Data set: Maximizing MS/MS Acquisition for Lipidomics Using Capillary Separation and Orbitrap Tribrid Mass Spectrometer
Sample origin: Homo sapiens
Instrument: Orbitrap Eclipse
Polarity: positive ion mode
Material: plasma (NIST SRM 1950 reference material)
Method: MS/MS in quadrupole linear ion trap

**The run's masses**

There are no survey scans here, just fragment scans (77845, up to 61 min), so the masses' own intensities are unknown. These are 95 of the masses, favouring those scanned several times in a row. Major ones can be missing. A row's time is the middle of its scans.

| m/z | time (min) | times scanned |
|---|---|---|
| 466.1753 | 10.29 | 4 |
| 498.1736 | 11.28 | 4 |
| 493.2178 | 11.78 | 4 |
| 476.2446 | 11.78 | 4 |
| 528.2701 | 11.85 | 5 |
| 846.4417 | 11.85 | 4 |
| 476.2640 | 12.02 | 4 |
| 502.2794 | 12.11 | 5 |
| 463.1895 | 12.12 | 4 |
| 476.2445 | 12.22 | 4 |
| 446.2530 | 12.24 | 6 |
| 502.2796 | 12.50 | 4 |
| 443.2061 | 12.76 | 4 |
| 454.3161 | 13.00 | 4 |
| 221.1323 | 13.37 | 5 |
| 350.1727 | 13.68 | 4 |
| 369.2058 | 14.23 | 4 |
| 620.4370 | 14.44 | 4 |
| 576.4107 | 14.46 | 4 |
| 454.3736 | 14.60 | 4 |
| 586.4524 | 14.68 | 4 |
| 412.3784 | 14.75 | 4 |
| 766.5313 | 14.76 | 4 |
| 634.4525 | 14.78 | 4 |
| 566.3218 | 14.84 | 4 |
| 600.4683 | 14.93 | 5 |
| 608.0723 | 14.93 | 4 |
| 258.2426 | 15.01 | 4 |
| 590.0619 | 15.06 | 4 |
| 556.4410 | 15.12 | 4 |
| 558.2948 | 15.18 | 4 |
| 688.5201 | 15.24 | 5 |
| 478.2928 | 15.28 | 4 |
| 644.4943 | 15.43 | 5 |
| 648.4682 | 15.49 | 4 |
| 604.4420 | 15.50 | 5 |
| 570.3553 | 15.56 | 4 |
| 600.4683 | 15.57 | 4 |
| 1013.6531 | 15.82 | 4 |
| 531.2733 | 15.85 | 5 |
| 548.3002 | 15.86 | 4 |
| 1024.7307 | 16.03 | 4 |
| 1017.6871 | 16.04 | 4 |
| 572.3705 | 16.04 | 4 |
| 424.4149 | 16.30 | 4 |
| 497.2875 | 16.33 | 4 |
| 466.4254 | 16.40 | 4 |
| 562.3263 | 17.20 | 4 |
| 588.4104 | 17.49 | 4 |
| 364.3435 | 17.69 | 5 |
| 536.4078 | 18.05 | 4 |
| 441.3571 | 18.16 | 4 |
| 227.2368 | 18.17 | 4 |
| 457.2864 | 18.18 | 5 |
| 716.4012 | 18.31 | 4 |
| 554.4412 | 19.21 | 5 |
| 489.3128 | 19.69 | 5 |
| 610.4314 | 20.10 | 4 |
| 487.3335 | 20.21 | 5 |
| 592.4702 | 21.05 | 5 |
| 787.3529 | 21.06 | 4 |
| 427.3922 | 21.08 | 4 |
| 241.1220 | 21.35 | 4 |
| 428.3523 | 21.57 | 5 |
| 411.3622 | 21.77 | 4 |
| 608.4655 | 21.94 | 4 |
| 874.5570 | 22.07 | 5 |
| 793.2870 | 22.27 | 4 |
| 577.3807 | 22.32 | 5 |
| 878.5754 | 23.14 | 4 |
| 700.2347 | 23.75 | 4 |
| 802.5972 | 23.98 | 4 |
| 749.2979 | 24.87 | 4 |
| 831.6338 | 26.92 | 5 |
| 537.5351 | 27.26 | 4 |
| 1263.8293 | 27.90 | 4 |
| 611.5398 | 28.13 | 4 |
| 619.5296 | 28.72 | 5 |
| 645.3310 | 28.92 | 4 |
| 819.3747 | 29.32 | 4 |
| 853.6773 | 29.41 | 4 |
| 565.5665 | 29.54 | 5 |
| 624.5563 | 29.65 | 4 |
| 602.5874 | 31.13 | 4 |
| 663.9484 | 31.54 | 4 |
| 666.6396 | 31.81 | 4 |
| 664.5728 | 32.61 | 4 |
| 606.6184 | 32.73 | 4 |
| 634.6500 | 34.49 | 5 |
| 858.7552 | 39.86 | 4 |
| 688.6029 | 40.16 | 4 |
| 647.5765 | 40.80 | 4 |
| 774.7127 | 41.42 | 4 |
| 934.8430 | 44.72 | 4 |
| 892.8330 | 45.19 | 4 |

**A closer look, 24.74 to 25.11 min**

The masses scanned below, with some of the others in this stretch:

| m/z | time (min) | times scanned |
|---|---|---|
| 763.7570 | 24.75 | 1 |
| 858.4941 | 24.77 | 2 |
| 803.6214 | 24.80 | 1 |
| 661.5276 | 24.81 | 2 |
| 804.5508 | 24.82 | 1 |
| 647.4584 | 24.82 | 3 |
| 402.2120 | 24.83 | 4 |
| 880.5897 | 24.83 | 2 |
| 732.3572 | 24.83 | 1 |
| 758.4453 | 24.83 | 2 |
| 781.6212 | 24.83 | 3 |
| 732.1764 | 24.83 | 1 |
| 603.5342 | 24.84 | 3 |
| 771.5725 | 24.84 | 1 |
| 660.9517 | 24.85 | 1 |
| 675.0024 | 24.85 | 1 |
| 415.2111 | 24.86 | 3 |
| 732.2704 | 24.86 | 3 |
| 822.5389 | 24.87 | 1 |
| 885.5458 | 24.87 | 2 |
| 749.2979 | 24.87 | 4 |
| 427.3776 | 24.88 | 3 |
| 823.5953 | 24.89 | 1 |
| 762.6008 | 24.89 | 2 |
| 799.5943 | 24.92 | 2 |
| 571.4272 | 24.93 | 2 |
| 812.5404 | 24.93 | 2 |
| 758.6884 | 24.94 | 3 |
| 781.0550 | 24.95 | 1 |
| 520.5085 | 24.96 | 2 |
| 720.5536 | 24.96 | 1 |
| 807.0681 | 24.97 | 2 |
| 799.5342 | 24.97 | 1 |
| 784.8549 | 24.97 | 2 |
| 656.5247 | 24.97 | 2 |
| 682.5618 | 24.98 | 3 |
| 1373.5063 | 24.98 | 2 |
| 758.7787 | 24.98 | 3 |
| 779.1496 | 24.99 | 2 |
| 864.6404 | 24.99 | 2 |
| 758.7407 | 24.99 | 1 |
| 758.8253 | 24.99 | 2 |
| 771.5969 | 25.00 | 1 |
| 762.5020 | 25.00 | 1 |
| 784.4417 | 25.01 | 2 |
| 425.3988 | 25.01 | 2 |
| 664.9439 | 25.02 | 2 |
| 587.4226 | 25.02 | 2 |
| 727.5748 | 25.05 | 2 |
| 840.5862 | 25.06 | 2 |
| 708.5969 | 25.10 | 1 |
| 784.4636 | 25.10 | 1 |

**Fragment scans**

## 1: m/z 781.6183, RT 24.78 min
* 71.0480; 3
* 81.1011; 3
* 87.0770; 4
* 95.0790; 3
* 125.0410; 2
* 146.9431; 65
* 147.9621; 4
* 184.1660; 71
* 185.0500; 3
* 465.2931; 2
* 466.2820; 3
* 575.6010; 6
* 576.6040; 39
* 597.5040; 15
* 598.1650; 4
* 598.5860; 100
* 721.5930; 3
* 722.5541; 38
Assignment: Ion formula probably C45H86N2O6P+. A better scan would help confirm this.

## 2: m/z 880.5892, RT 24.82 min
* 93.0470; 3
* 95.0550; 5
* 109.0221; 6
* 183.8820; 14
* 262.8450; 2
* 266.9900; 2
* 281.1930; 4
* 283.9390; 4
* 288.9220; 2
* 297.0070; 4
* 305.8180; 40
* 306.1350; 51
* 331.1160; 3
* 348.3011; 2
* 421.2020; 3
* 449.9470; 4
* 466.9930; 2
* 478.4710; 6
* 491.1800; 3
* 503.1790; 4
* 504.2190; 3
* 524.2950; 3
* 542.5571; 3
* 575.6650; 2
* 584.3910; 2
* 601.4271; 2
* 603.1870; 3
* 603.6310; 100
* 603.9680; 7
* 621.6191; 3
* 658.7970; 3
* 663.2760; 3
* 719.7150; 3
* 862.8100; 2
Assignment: Ion formula probably C45H87NO13P+. Another ion of the same compound would help confirm this.

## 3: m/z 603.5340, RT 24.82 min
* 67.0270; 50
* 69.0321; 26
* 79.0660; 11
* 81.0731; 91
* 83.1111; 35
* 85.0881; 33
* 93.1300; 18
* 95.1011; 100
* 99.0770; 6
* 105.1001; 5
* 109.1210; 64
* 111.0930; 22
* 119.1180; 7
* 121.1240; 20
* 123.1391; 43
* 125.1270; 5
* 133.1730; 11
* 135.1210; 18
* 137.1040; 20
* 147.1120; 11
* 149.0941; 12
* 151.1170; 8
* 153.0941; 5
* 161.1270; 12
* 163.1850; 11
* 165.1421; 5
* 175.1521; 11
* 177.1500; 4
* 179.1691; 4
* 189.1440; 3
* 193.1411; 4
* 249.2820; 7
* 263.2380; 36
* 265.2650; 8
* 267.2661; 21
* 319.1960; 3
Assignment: Ion formula probably C39H71O4+.

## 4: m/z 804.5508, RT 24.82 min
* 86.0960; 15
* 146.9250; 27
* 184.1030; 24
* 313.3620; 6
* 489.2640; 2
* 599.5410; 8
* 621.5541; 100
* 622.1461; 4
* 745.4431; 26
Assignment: Ion formula probably C46H79NO8P+. A better scan would help confirm this.

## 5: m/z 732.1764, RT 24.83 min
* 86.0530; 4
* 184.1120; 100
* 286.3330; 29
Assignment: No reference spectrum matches. Formula candidates: C33H34NO18+, score 0.16.

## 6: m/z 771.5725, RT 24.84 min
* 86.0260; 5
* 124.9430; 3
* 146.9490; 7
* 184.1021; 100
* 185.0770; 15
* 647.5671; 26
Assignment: Composition C43H81NO8P+; not identified further. What was isolated is the M+1 isotope of that ion.

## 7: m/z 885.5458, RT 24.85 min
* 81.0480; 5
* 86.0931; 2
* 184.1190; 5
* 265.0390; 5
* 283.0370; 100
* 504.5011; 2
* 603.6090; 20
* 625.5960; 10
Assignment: Composition C45H83NaO13P+; not identified further. A better scan would help confirm this.

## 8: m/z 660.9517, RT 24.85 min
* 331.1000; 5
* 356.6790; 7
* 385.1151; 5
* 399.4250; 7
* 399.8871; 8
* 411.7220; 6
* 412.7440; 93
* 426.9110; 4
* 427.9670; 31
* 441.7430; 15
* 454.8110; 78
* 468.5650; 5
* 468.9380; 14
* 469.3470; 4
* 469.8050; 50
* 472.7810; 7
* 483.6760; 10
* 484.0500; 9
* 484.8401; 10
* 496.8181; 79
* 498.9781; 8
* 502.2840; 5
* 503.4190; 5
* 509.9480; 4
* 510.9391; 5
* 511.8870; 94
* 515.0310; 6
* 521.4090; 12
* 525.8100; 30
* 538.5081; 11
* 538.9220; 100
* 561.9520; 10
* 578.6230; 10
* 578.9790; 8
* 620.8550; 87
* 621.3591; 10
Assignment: Likely inorganic or metal-containing ion. (p = 0.65)

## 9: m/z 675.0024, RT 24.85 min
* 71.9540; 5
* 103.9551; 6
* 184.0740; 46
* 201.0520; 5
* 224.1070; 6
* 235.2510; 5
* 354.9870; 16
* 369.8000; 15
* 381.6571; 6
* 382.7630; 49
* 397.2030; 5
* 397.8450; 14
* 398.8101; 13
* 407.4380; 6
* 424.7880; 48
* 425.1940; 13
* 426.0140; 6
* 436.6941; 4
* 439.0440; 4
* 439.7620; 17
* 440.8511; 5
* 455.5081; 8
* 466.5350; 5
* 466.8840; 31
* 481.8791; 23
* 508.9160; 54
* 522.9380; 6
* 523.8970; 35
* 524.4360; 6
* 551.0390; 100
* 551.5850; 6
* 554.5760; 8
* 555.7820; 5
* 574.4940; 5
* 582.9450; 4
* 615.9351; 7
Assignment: Likely inorganic or metal-containing ion. (p = 0.65)

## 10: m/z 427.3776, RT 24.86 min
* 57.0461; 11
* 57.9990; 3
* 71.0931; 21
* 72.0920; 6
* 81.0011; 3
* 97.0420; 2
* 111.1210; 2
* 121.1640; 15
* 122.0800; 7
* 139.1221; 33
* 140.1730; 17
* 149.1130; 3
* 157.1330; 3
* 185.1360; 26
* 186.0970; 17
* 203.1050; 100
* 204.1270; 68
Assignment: Composition C26H51O4+; not identified further. A better scan would help confirm this. Some main peaks are unassigned, so the spectrum may be mixed.

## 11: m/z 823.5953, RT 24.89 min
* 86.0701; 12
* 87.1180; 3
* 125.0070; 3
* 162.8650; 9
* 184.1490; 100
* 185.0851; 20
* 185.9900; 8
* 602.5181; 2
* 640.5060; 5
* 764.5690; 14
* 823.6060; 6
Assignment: Composition C46H84N2O8P+; not identified further. A better scan would help confirm this. Some main peaks are unassigned, so the spectrum may be mixed.

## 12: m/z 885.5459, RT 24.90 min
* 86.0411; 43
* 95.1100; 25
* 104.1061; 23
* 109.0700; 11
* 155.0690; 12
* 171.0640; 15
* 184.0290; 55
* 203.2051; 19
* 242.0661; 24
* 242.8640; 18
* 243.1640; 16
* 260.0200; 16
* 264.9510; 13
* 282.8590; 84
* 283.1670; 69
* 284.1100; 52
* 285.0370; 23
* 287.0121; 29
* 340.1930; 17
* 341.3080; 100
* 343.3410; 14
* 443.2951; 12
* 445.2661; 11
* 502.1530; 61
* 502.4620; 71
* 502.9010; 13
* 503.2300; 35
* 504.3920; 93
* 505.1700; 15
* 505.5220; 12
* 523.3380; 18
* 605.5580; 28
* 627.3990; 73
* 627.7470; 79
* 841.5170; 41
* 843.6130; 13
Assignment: Composition C45H83NaO13P+; not identified further. A better scan would help confirm this.

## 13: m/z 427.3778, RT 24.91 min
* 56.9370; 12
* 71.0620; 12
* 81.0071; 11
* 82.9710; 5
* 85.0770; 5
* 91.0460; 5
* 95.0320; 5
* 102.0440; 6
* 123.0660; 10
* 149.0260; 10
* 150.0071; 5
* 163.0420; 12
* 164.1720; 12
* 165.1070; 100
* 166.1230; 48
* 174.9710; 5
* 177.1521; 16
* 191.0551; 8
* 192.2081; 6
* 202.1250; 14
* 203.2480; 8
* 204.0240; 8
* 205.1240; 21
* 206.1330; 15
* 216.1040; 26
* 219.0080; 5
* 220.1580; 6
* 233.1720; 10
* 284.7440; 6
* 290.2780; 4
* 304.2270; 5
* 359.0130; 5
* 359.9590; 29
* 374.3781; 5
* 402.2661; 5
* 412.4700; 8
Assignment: Composition C26H51O4+; not identified further. A better scan would help confirm this. Some main peaks are unassigned, so the spectrum may be mixed.

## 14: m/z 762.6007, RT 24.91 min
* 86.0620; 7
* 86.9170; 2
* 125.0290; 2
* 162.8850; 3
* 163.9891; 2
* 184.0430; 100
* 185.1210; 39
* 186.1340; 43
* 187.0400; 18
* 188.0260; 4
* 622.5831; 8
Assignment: Ion formula probably C42H85NO8P+.

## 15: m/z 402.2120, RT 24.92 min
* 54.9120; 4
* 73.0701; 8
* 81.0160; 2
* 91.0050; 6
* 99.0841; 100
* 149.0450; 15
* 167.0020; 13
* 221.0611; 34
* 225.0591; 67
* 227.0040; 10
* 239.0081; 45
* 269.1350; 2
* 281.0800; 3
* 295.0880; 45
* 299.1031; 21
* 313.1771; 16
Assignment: Ion formula probably C19H32NO8+. A better scan would help confirm this. Some main peaks are unassigned, so the spectrum may be mixed.

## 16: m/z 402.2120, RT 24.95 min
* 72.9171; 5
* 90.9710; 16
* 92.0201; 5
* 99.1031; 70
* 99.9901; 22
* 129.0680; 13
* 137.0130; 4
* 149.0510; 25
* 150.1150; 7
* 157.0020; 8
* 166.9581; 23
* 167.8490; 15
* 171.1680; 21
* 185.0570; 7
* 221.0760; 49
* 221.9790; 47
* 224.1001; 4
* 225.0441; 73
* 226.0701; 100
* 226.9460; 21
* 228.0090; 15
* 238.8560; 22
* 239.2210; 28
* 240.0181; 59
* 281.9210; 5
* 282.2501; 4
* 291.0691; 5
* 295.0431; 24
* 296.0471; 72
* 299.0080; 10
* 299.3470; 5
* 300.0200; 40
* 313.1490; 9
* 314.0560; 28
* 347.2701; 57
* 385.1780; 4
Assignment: Ion formula probably C19H32NO8+. Some main peaks are unassigned, so the spectrum may be mixed.

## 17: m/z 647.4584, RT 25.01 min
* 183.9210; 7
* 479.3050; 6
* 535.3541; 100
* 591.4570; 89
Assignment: Ion formula probably C42H64O3P+. A better scan would help confirm this.

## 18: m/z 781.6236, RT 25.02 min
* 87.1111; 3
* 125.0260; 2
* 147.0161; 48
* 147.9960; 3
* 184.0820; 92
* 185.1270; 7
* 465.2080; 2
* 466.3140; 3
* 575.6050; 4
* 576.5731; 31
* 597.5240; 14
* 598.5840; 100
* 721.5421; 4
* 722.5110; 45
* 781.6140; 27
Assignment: Ion formula probably C45H86N2O6P+. A better scan would help confirm this.

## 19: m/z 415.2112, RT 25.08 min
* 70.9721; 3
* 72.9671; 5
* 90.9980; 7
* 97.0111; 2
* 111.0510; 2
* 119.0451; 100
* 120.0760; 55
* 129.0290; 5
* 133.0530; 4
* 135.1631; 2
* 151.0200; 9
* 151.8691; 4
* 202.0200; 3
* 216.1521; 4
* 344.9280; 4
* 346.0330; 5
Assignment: Ion formula probably C24H31O6+. A better scan would help confirm this. Some main peaks are unassigned, so the spectrum may be mixed.

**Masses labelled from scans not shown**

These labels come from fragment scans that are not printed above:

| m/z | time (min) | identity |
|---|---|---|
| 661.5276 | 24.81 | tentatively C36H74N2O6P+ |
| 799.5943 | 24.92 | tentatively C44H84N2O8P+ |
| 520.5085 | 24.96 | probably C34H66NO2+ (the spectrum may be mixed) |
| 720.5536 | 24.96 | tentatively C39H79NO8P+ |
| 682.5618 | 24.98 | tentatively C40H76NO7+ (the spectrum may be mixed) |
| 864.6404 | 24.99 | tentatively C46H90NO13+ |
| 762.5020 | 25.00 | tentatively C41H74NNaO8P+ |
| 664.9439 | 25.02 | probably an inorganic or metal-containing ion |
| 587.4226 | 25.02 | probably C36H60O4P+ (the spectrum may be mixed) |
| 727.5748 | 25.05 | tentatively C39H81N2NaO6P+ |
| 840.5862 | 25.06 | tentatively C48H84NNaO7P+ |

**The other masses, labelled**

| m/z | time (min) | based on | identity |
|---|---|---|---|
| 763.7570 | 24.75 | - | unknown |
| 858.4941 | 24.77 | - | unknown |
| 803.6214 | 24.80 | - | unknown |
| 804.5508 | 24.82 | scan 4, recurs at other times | tentatively C46H79NO8P+ (perhaps background, or a peak's tail) |
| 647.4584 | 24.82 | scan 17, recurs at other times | tentatively C42H64O3P+ (perhaps background, or a peak's tail) |
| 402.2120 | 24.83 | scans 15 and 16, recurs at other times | tentatively C19H32NO8+ (the spectrum may be mixed) (perhaps background, or a peak's tail) |
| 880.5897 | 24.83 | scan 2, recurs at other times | tentatively C45H87NO13P+ (perhaps background, or a peak's tail) |
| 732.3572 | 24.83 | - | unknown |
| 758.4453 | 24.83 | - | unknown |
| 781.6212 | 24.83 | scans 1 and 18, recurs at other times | tentatively C45H86N2O6P+ (perhaps background, or a peak's tail) |
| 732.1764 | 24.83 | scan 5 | unknown |
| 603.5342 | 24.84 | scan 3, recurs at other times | tentatively C39H71O4+ (perhaps background, or a peak's tail) |
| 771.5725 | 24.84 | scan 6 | perhaps an isotope peak of C43H81NO8P+ |
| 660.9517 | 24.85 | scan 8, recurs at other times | probably an inorganic or metal-containing ion (perhaps background, or a peak's tail) |
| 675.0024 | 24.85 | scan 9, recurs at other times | probably an inorganic or metal-containing ion (perhaps background, or a peak's tail) |
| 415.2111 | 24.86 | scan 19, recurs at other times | tentatively C24H31O6+ (the spectrum may be mixed) (perhaps background, or a peak's tail) |
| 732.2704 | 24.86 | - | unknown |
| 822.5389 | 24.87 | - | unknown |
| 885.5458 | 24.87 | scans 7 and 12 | probably C45H83NaO13P+ |
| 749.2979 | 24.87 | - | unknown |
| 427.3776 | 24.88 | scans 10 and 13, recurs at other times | probably C26H51O4+ (the spectrum may be mixed) (perhaps background, or a peak's tail) |
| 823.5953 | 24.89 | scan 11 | probably C46H84N2O8P+ (the spectrum may be mixed) |
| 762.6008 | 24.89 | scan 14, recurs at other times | tentatively C42H85NO8P+ (perhaps background, or a peak's tail) |
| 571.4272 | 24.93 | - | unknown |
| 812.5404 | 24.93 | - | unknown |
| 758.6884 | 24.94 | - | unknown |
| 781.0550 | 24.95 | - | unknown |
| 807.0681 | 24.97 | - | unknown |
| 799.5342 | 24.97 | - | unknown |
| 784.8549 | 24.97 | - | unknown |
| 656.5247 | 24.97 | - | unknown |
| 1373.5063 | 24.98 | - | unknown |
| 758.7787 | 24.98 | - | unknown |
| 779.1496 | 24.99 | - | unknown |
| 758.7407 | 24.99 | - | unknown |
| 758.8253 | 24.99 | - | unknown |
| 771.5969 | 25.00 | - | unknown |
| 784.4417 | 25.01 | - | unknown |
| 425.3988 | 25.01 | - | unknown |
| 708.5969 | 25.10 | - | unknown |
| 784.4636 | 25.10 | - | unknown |